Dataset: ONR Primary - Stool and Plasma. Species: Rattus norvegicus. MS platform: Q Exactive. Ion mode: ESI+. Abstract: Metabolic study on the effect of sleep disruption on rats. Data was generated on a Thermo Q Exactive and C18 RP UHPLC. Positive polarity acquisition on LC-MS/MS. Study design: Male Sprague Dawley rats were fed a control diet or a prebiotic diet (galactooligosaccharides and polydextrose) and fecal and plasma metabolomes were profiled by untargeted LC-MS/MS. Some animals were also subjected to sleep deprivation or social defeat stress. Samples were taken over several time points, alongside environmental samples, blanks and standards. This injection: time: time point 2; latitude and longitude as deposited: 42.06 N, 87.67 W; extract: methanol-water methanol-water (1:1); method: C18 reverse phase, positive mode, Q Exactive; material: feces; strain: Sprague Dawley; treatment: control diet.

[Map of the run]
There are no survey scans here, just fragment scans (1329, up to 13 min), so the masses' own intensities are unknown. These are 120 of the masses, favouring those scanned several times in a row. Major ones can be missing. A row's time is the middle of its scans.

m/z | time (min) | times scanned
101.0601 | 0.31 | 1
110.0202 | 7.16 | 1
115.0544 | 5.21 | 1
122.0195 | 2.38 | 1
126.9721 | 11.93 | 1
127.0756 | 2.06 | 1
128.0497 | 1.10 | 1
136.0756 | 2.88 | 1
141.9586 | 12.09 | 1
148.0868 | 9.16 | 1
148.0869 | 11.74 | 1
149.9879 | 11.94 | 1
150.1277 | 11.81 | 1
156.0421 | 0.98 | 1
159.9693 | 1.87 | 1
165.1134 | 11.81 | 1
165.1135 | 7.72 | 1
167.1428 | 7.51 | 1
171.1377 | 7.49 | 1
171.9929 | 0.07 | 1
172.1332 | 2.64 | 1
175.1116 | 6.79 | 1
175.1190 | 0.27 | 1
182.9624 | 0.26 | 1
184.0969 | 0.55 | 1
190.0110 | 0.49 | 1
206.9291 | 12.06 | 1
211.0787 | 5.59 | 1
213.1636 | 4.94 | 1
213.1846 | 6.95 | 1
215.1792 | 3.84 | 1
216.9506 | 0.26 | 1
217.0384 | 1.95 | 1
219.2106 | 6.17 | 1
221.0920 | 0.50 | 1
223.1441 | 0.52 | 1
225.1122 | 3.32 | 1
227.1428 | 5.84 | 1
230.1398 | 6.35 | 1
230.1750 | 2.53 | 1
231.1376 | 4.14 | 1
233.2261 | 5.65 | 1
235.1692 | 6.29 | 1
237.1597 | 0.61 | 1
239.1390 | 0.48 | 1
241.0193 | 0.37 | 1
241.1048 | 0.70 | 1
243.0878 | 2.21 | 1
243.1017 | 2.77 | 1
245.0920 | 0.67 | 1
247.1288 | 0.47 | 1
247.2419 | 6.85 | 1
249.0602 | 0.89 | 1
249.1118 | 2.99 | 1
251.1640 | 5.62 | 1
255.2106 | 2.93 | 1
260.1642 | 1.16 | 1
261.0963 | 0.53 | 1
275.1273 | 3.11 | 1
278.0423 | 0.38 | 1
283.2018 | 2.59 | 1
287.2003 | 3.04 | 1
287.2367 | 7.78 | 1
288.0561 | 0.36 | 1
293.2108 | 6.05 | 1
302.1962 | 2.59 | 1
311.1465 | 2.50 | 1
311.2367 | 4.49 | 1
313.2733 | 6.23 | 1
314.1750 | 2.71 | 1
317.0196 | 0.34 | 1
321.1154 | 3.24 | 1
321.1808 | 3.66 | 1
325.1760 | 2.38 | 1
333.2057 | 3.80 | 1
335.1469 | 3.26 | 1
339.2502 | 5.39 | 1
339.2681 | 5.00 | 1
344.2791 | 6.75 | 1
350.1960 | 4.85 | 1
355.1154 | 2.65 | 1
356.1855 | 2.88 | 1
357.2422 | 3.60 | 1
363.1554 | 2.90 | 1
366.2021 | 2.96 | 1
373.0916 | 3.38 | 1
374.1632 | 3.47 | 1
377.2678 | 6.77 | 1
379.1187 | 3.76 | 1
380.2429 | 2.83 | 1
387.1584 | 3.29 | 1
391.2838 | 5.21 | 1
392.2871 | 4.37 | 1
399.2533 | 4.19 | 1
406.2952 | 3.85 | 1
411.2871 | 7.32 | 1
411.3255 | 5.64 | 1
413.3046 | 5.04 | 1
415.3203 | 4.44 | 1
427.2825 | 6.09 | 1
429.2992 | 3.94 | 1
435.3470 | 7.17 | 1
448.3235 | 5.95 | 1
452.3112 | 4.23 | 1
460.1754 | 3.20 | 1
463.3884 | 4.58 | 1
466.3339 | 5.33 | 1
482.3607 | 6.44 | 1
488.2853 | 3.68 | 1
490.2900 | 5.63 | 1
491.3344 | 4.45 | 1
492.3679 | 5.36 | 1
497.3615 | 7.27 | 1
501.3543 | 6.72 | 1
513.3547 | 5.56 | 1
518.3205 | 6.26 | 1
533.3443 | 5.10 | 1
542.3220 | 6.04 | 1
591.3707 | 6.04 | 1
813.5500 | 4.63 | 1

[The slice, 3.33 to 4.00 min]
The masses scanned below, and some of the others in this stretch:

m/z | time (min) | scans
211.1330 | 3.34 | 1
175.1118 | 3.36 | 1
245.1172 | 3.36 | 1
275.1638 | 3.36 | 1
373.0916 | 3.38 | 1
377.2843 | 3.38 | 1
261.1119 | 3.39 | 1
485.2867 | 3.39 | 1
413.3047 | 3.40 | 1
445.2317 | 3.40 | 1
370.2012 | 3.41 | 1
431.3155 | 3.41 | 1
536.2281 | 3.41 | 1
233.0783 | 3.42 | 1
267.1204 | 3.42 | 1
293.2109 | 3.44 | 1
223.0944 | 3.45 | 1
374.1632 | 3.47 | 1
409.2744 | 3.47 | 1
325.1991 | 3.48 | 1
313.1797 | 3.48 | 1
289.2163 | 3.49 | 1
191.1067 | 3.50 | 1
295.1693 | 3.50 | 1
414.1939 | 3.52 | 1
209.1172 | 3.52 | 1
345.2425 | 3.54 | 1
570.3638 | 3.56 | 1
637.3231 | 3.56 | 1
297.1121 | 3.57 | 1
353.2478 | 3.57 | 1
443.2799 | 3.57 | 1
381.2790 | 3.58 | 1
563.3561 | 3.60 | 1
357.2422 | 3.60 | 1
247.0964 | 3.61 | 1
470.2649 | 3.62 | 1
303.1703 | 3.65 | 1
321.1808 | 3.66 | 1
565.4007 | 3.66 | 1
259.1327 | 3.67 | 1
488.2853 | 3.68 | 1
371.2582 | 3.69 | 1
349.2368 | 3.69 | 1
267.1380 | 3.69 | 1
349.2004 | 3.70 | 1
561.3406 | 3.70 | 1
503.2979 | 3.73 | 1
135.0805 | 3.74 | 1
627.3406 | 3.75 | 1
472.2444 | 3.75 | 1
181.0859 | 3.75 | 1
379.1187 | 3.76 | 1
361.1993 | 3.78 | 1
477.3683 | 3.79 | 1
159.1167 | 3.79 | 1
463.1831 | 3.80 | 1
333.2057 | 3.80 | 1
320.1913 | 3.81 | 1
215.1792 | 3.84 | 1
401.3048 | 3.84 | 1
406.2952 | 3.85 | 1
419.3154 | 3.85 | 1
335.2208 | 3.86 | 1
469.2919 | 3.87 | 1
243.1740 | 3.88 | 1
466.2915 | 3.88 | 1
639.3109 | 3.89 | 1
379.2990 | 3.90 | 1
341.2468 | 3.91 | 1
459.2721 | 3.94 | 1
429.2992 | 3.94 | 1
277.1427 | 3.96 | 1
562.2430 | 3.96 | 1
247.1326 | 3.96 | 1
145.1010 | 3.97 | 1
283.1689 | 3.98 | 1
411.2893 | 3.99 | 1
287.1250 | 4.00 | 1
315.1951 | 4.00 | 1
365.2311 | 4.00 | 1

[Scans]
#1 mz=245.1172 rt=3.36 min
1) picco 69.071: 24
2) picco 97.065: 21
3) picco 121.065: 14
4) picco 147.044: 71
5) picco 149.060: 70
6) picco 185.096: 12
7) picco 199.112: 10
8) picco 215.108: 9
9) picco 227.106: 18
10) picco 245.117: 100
The ion is C15H17O3+.
Peak assignments:
  69.071 C5H9+
  97.065 C6H9O+
  121.065 C8H9O+
  147.044 C9H7O2+ (C6H10O lost)
  149.060 C9H9O2+ (C6H8O lost)
  185.096 C13H13O+ (C2H4O2 lost)
  199.112 C14H15O+ (CH2O2 lost)
  215.108 C14H15O2+ (CH2O lost)
  227.106 C15H15O2+ (H2O lost)
  245.117 C15H17O3+ (precursor)

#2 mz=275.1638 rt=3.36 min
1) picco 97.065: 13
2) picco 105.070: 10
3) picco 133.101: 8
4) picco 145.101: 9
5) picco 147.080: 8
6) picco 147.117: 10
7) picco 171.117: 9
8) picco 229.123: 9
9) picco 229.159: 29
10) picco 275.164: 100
Likely formula C17H22O3 ([M+H]+, ion C17H23O3+).
Peak assignments:
  97.065 C6H9O+
  105.070 C8H9+
  133.101 C10H13+
  145.101 C11H13+
  147.080 C10H11O+
  147.117 C11H15+
  171.117 C13H15+
  229.123 C15H17O2+ (C2H6O lost)
  229.159 C16H21O+ (CH2O2 lost)
  275.164 C17H23O3+ (precursor)
Candidates for C17H22O3 [M+H]+, with the chance of each:
  CC12CCCC3(OC1=O)C2CC=C1CC(=O)CCC13C: 0.19
  CC1(C(=O)O)CCCC2(C)C3=CC(=O)CCC3=CCC12: 0.07
  CC12CCC(=O)C=C1CCC1C2=CCCC1(C)C(=O)O: 0.06
  CC1C(=O)CCC2(C)C1=CCC1(C(=O)O)CCCC=C21: 0.05
  something else: 0.63

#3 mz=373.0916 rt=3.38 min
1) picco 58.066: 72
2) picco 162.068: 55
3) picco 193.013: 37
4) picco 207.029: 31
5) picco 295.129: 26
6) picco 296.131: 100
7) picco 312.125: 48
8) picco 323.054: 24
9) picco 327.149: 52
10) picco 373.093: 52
Ion formula probably C19H17O8+.

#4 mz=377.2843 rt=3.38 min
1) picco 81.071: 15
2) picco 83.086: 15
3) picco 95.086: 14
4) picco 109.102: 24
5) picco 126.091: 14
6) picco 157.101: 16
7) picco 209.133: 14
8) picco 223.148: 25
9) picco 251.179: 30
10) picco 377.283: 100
Low-mass fragments fit 157.101 C12H13+, 126.091 C7H12NO+, 109.102 C8H13+, 95.086 C7H11+, 83.086 C6H11+. Formula: undetermined. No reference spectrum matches.

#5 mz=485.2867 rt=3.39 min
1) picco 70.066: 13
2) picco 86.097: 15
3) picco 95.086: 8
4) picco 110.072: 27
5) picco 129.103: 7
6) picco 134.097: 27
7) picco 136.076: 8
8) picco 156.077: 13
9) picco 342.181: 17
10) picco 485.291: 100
Low-mass fragments fit 156.077 C6H10N3O2+, 136.076 C8H10NO+, 134.097 C9H12N+, 129.103 C6H13N2O+, 110.072 C5H8N3+, 95.086 C7H11+, 86.097 C5H12N+. Possible markers: 136.076 (tyrosine immonium), 110.072 (histidine immonium), 86.097 (leucine or isoleucine immonium). Tentative formulas, best first: C25H37N6O4+ 0.10. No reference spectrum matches.

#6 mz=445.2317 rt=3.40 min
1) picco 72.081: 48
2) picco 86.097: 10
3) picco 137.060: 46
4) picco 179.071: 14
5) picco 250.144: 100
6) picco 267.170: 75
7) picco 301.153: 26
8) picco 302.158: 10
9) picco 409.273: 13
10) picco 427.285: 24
Tentatively JBIR-94, COc1cc(CCC(=O)NCCCCNC(=O)CCc2ccc(O)c(OC)c2)ccc1O (C24H32N2O6, [M+H]+). Class: Phenols.
Peak assignments:
  72.081 C4H10N+
  86.097 C5H12N+
  137.060 C8H9O2+
  179.071 C10H11O3+
  250.144 C14H20NO3+
  267.170 C14H23N2O3+
  301.153 C14H23NO6+•
Candidates for C24H32N2O6 [M+H]+, with the chance of each:
  JBIR-94, COc1cc(CCC(=O)NCCCCNC(=O)CCc2ccc(O)c(OC)c2)ccc1O: 0.64
  something else: 0.36

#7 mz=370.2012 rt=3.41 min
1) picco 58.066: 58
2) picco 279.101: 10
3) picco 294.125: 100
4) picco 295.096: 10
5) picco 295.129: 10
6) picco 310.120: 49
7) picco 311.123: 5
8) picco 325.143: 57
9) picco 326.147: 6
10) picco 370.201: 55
Likely formula C22H28NO4 ([M]+, ion C22H28NO4+). Class: 6,6a-secoaporphines.
Peak assignments:
  58.066 C3H8N+
  294.125 C19H18O3+•
  310.120 C19H18O4+•
  325.143 C20H21O4+ (C2H7N lost)
  370.201 C22H28NO4+ (precursor)
Candidates, with the chance of each:
  COc1cc2ccc3c(CCN(C)C)cc(OC)c(OC)c3c2cc1OC as [M+H]+: 0.07
  N-Methylglaucine, COc1cc2c(cc1OC)-c1c(OC)c(OC)cc3c1C(C2)[N+](C)(C)CC3 as [M]+: 0.06
  O,O'-Dimethylmagnoflorine, COc1ccc2c(c1OC)-c1c(OC)c(OC)cc3c1C(C2)[N+](C)(C)CC3 as [M]+: 0.04
  something else: 0.83

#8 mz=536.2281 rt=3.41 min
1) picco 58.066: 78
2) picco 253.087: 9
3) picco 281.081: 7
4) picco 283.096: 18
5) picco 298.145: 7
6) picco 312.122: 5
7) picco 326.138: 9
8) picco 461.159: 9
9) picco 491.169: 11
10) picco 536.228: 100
Ion formula probably C30H34NO8+.
Peak assignments:
  58.066 C3H8N+
  253.087 C16H13O3+
  281.081 C17H13O4+
  283.096 C17H15O4+
  326.138 C19H20NO4+
  461.159 C27H25O7+ (C3H9NO lost)
  536.228 C30H34NO8+ (precursor)

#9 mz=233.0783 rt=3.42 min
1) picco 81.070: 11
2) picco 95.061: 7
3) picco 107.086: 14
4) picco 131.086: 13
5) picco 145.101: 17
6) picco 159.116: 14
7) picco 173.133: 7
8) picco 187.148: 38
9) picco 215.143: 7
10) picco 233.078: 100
Likely formula C11H14O4 ([M+Na]+, ion C11H14NaO4+).
Peak assignments:
  81.070 C6H9+
  107.086 C8H11+
  131.086 C10H11+
  233.078 C11H14NaO4+ (precursor)
Candidates for C11H14O4 [M+Na]+, with the chance of each:
  COc1ccc(CCC(=O)O)cc1OC: 0.13
  something else: 0.87

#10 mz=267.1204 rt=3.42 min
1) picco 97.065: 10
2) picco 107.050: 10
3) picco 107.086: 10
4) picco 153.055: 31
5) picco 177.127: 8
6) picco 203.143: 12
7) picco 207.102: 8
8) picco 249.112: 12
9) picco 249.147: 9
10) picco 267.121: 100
Low-mass fragments fit 107.086 C8H11+, 97.065 C6H9O+. Formula: undetermined. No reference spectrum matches.

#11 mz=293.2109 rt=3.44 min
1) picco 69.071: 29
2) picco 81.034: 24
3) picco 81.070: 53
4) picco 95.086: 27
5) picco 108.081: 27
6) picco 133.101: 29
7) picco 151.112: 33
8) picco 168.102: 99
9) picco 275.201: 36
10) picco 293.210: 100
Losses from the precursor: H2O to 275.201. Low-mass fragments fit 151.112 C10H15O+, 133.101 C10H13+, 95.086 C7H11+, 81.070 C6H9+, 81.034 C5H5O+. Formula: undetermined. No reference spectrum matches.

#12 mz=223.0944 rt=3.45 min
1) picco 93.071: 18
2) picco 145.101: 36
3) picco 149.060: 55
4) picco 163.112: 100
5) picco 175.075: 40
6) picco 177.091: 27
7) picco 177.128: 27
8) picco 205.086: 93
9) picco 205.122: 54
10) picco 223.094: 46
Ion formula probably C10H16NaO4+. The call may need more than this one scan.

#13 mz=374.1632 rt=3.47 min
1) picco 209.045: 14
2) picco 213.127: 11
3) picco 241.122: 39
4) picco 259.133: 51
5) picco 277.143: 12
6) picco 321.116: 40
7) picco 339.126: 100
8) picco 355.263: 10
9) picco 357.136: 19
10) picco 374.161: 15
Likely formula C17H24O6S ([M+NH4]+, ion C17H28NO6S+).
Peak assignments:
  209.045 C10H9O5+
  213.127 C15H17O+
  241.122 C16H17O2+
  259.133 C16H19O3+
  277.143 C16H21O4+
  321.116 C17H21O4S+ (2 H2O + NH3 lost)
  339.126 C17H23O5S+ (H2O + NH3 lost)
  357.136 C17H25O6S+ (NH3 lost)
  374.161 C17H28NO6S+ (precursor)

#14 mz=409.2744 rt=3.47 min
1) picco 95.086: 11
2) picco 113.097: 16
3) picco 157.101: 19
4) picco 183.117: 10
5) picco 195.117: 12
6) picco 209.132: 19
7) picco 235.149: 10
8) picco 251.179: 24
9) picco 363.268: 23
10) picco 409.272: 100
The ion is C27H37O3+.
Peak assignments:
  95.086 C7H11+
  113.097 C7H13O+
  157.101 C12H13+
  183.117 C14H15+
  195.117 C15H15+
  209.132 C16H17+
  235.149 C18H19+
  251.179 C19H23+
  363.268 C26H35O+ (CH2O2 lost)
  409.272 C27H37O3+ (precursor)

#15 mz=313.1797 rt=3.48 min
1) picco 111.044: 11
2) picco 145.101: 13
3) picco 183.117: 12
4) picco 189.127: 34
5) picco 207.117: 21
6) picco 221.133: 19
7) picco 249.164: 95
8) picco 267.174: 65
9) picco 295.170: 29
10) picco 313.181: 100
The ion is C20H25O3+.
Peak assignments:
  111.044 C6H7O2+
  145.101 C11H13+
  183.117 C14H15+
  189.127 C13H17O+
  207.117 C16H15+
  221.133 C17H17+ (C3H8O3 lost)
  249.164 C19H21+ (CH2O2 + H2O lost)
  267.174 C19H23O+ (CH2O2 lost)
  295.170 C20H23O2+ (H2O lost)
  313.181 C20H25O3+ (precursor)

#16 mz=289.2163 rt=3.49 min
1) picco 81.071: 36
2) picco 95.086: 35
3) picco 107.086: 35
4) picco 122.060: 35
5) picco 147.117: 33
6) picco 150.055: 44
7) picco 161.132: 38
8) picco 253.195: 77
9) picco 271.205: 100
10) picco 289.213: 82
Losses from the precursor: H2O to 271.205, 2 H2O to 253.195. Low-mass fragments fit 161.132 C12H17+, 147.117 C11H15+, 107.086 C8H11+, 95.086 C7H11+. Formula: undetermined. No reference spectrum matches.

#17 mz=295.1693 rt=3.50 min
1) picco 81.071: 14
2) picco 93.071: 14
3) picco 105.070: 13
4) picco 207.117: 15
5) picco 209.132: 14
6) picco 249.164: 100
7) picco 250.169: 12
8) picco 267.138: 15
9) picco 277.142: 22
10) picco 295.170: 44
The ion is C20H23O2+.
Peak assignments:
  81.071 C6H9+
  93.071 C7H9+
  105.070 C8H9+
  207.117 C16H15+ (C4H8O2 lost)
  209.132 C16H17+ (C4H6O2 lost)
  249.164 C19H21+ (CH2O2 lost)
  267.138 C18H19O2+ (C2H4 lost)
  295.170 C20H23O2+ (precursor)

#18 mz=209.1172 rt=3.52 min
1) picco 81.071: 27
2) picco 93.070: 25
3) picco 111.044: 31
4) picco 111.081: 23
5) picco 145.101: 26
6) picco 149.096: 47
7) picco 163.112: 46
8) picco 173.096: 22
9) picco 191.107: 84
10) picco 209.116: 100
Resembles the [M+H-H2O]+ spectrum of 5-(6-Methyl-6-hydroxyheptyl)furan-2(5H)-one (CC(C)(O)CCCCCC1C=CC(=O)O1, m/z 195.1380); the precursor differs by +O -H2. That gives C12H17O3+. Treat the relationship as a lead only.
Peak assignments:
  81.071 C6H9+
  93.070 C7H9+
  111.044 C6H7O2+ (C6H10O lost)
  111.081 C7H11O+ (C5H6O2 lost)
  149.096 C10H13O+ (C2H4O2 lost)
  163.112 C11H15O+ (CH2O2 lost)
  173.096 C12H13O+ (2 H2O lost)
  191.107 C12H15O2+ (H2O lost)
  209.116 C12H17O3+ (precursor)

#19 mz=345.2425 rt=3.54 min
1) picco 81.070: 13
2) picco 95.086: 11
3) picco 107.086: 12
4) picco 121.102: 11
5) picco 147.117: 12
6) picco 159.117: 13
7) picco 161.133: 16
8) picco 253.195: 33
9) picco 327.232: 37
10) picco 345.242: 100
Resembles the [M+H-H2O]+ spectrum of Deoxycholic acid (CC(CCC(=O)O)C1CCC2C3CCC4CC(O)CCC4(C)C3CC(O)C12C, m/z 375.2894); the precursor differs by -C2H6. Ion formula C22H33O3+. The link is tentative.
Peak assignments:
  81.070 C6H9+
  95.086 C7H11+
  107.086 C8H11+
  121.102 C9H13+
  147.117 C11H15+
  159.117 C12H15+
  161.133 C12H17+
  327.232 C22H31O2+ (H2O lost)
  345.242 C22H33O3+ (precursor)

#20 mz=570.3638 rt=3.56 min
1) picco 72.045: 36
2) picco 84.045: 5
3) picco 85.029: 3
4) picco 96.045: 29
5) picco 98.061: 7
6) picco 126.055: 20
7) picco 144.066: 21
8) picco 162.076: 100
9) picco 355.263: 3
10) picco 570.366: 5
The ion is C30H52NO9+. Class: Steroids and steroid derivatives.
Peak assignments:
  72.045 C3H6NO+
  84.045 C4H6NO+
  96.045 C5H6NO+
  98.061 C5H8NO+
  126.055 C6H8NO2+
  144.066 C6H10NO3+
  162.076 C6H12NO4+
  570.366 C30H52NO9+ (precursor)

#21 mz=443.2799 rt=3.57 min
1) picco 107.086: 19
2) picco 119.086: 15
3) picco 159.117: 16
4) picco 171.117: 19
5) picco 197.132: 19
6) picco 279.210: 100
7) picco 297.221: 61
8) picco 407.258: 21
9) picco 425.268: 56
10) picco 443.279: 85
The ion is best explained as C27H39O5+.
Peak assignments:
  107.086 C8H11+
  119.086 C9H11+
  159.117 C12H15+
  171.117 C13H15+
  197.132 C15H17+
  279.210 C21H27+
  297.221 C21H29O+
  407.258 C27H35O3+ (2 H2O lost)
  425.268 C27H37O4+ (H2O lost)
  443.279 C27H39O5+ (precursor)

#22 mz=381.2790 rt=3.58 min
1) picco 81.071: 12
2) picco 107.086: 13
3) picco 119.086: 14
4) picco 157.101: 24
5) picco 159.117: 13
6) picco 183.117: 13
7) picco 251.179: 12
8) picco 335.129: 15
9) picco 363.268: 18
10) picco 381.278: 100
The ion is C26H37O2+.
Peak assignments:
  81.071 C6H9+
  107.086 C8H11+
  119.086 C9H11+
  157.101 C12H13+
  159.117 C12H15+
  183.117 C14H15+
  251.179 C19H23+
  363.268 C26H35O+ (H2O lost)
  381.278 C26H37O2+ (precursor)

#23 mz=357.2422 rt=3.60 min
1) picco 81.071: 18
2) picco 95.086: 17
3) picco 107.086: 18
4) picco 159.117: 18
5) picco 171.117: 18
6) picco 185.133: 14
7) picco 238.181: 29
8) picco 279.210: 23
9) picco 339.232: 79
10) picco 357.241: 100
The ion is C23H33O3+. Class: Steroids and steroid derivatives.
Peak assignments:
  81.071 C6H9+
  95.086 C7H11+
  107.086 C8H11+
  159.117 C12H15+
  171.117 C13H15+
  185.133 C14H17+
  279.210 C21H27+ (C2H6O3 lost)
  339.232 C23H31O2+ (H2O lost)
  357.241 C23H33O3+ (precursor)
Candidates for C23H36O5 [M+H-2H2O]+, with the chance of each:
  CC(CC(=O)O)C1CCC2C3C(=O)CC4CC(O)CCC4(C)C3CC(O)C12C: 0.17
  CC(CCC(=O)O)C1CCC2C3C(O)CC4CC(O)CCC4(C)C3CC3OC312: 0.14
  something else: 0.69

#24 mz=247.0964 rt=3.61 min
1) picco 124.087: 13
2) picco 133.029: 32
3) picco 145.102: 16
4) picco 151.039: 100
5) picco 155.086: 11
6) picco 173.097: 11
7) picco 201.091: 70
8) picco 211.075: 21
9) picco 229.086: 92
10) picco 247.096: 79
The ion is C14H15O4+.
Peak assignments:
  133.029 C8H5O2+
  145.102 C11H13+
  151.039 C8H7O3+ (C6H8O lost)
  155.086 C12H11+ (C2H4O4 lost)
  173.097 C12H13O+ (C2H2O3 lost)
  201.091 C13H13O2+ (CH2O2 lost)
  211.075 C14H11O2+ (2 H2O lost)
  229.086 C14H13O3+ (H2O lost)
  247.096 C14H15O4+ (precursor)

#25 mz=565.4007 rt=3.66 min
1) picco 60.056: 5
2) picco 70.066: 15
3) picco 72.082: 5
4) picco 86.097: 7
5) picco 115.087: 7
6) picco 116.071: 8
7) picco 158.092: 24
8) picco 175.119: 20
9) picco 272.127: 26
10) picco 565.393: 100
Low-mass fragments fit 158.092 C6H12N3O2+, 116.071 C5H10NO2+, 115.087 C5H11N2O+, 86.097 C5H12N+, 70.066 C4H8N+. Possible markers: 86.097 (leucine or isoleucine immonium), 70.066 (proline immonium). Formula: undetermined. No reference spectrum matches.

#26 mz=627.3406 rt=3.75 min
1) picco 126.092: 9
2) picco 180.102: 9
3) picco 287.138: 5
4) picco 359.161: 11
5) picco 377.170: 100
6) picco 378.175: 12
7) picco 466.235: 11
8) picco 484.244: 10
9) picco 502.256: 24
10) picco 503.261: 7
Ion formula probably C33H47N4O8+.
Peak assignments:
  126.092 C7H12NO+
  180.102 C10H14NO2+
  359.161 C19H23N2O5+
  377.170 C19H25N2O6+
  466.235 C26H32N3O5+
  484.244 C26H34N3O6+
  502.256 C26H36N3O7+

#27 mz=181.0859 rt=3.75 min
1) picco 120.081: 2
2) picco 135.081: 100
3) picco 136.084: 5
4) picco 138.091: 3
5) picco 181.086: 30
Likely formula C10H12O3 ([M+H]+, ion C10H13O3+).
Peak assignments:
  135.081 C9H11O+ (CH2O2 lost)
  181.086 C10H13O3+ (precursor)

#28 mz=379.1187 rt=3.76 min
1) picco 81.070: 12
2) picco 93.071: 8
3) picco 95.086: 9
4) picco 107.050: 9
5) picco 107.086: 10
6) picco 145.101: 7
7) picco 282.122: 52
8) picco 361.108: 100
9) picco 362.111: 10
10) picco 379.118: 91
Losses from the precursor: H2O to 361.108. Tentative formulas, best first: C17H24NaO6S+ 0.68. Top candidate: [M+Na]+ of C17H24O6S. Under C17H24NaO6S+: peaks explained: 361.108 C17H22NaO5S+, 145.101 C11H13+, 107.086 C8H11+, 107.050 C7H7O+, 95.086 C7H11+, 93.071 C7H9+, 81.070 C6H9+. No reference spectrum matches.

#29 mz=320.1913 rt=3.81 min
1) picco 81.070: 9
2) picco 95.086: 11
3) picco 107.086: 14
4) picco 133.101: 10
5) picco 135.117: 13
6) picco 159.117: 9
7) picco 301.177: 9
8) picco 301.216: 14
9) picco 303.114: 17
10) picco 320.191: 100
Low-mass fragments fit 107.086 C8H11+, 95.086 C7H11+, 81.070 C6H9+. Formula: undetermined. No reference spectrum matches.

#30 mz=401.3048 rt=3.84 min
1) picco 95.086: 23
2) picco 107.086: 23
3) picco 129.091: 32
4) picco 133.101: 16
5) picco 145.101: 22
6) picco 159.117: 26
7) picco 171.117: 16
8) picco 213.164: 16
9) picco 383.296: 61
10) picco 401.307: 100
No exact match. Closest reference: 9-acetyl-17-hydroxy-10,14-dimethyl-20-oxahexacyclo[11.9.0.0<2,10>.0<4,9>.0<14, 19>.0<19,21>]docosane, CC(=O)C12CCCCC1CC1C3CC4OC45CC(O)CCC5(C)C3CCC12C ([M+H]+ 387.2894), shifted by +14.0157 (+CH2). That gives C26H40O3 ([M+H]+). The formula is firmer than the structure.
Peak assignments:
  95.086 C7H11+
  107.086 C8H11+
  133.101 C10H13+
  145.101 C11H13+
  159.117 C12H15+
  171.117 C13H15+
  213.164 C16H21+
  383.296 C26H39O2+ (H2O lost)
  401.307 C26H41O3+ (precursor)

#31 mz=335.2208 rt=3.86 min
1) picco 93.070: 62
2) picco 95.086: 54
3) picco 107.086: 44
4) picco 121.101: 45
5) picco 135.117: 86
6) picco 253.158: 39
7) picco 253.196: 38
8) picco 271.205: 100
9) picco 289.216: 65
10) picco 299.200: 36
The ion is C20H31O4+.
Peak assignments:
  93.070 C7H9+
  95.086 C7H11+
  107.086 C8H11+
  121.101 C9H13+
  135.117 C10H15+
  253.158 C18H21O+
  253.196 C19H25+
  271.205 C19H27O+ (CH2O2 + H2O lost)
  289.216 C19H29O2+ (CH2O2 lost)
  299.200 C20H27O2+ (2 H2O lost)

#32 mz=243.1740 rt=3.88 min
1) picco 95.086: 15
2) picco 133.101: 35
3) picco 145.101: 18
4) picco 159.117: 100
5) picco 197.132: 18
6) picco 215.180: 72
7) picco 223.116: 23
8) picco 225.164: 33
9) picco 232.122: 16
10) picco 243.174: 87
The ion is C17H23O+.
Peak assignments:
  95.086 C7H11+
  133.101 C10H13+
  145.101 C11H13+ (C6H10O lost)
  159.117 C12H15+ (C5H8O lost)
  197.132 C15H17+ (C2H6O lost)
  215.180 C16H23+ (CO lost)
  225.164 C17H21+ (H2O lost)
  243.174 C17H23O+ (precursor)

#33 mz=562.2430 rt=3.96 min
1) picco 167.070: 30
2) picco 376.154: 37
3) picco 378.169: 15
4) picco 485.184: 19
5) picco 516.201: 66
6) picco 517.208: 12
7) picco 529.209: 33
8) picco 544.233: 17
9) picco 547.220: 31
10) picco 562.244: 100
The ion is best explained as C32H36NO8+.
Peak assignments:
  167.070 C9H11O3+
  376.154 C23H22NO4+
  378.169 C20H26O7+•
  485.184 C29H27NO6+•
  516.201 C30H30NO7+ (C2H6O lost)
  529.209 C31H31NO7+•
  544.233 C32H34NO7+ (H2O lost)
  547.220 C31H33NO8+•
  562.244 C32H36NO8+ (precursor)

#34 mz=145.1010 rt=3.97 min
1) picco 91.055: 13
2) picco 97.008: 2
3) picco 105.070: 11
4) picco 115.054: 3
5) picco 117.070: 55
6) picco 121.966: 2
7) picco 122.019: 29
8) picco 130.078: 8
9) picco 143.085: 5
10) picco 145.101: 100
The ion is C11H13+.
Peak assignments:
  91.055 C7H7+ (C4H6 lost)
  105.070 C8H9+ (C3H4 lost)
  115.054 C9H7+ (C2H6 lost)
  117.070 C9H9+ (C2H4 lost)
  130.078 C10H10+•
  145.101 C11H13+ (precursor)

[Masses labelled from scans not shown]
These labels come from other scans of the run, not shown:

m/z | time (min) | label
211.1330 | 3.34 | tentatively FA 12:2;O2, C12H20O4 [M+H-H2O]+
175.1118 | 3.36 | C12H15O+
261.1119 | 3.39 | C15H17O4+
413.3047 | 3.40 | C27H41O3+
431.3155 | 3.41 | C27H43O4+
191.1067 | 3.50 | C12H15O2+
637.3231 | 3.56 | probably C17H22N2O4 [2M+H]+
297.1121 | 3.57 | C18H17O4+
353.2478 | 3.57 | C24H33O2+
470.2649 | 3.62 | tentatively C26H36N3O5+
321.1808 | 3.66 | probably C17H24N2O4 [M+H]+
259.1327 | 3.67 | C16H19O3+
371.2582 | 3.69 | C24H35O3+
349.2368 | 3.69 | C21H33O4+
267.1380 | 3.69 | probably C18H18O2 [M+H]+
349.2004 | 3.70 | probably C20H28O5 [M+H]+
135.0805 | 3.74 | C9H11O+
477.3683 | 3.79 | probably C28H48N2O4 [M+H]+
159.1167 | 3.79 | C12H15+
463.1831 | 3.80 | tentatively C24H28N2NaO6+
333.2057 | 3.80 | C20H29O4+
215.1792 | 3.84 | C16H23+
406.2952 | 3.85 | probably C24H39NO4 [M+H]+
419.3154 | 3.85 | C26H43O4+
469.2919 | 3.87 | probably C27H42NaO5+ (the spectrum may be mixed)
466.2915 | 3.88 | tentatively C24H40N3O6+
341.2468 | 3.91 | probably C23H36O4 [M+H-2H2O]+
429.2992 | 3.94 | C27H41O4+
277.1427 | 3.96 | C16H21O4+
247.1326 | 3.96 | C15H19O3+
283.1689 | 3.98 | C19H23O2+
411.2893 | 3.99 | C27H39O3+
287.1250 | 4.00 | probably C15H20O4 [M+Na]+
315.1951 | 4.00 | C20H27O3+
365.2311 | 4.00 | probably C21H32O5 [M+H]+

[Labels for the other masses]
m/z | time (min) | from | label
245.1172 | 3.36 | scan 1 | C15H17O3+
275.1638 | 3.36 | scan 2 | probably C17H22O3 [M+H]+
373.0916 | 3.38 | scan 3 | tentatively C19H17O8+
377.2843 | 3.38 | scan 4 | no label
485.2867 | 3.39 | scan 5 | no label
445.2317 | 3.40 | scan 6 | tentatively JBIR-94, C24H32N2O6 [M+H]+
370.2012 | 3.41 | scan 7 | probably C22H28NO4 [M]+
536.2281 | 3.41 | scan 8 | tentatively C30H34NO8+
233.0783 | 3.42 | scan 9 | probably C11H14O4 [M+Na]+
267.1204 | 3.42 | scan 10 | no label
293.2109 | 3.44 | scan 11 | no label
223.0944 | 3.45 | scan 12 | tentatively C10H16NaO4+
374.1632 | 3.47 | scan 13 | probably C17H24O6S [M+NH4]+
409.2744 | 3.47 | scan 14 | C27H37O3+
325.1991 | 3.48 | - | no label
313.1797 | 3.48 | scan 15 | C20H25O3+
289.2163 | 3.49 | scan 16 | no label
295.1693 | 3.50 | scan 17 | C20H23O2+
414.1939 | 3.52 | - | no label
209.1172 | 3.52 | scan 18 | C12H17O3+
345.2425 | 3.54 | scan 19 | C22H33O3+
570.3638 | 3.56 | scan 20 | C30H52NO9+
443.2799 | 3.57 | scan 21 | C27H39O5+
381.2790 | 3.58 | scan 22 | C26H37O2+
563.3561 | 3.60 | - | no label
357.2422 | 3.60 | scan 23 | C23H33O3+
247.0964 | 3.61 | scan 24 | C14H15O4+
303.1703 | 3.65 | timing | probably [M+H-H2O]+ of the molecule that gives 321.1808 (C17H24N2O4)
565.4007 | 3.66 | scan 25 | no label
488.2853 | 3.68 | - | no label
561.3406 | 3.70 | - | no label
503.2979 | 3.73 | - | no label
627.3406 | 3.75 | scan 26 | tentatively C33H47N4O8+
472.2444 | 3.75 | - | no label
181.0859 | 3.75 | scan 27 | probably C10H12O3 [M+H]+
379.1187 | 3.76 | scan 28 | no label
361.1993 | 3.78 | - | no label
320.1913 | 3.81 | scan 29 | no label
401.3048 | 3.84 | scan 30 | probably C26H40O3 [M+H]+
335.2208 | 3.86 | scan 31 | C20H31O4+
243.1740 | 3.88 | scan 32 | C17H23O+
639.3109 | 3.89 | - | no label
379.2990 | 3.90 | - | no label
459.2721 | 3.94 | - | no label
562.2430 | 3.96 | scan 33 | C32H36NO8+
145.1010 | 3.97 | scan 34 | C11H13+

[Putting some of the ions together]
- At 3.66 min, 2 masses probably come from one molecule, C17H24N2O4: 321.1808 [M+H]+ and 303.1703 [M+H-H2O]+.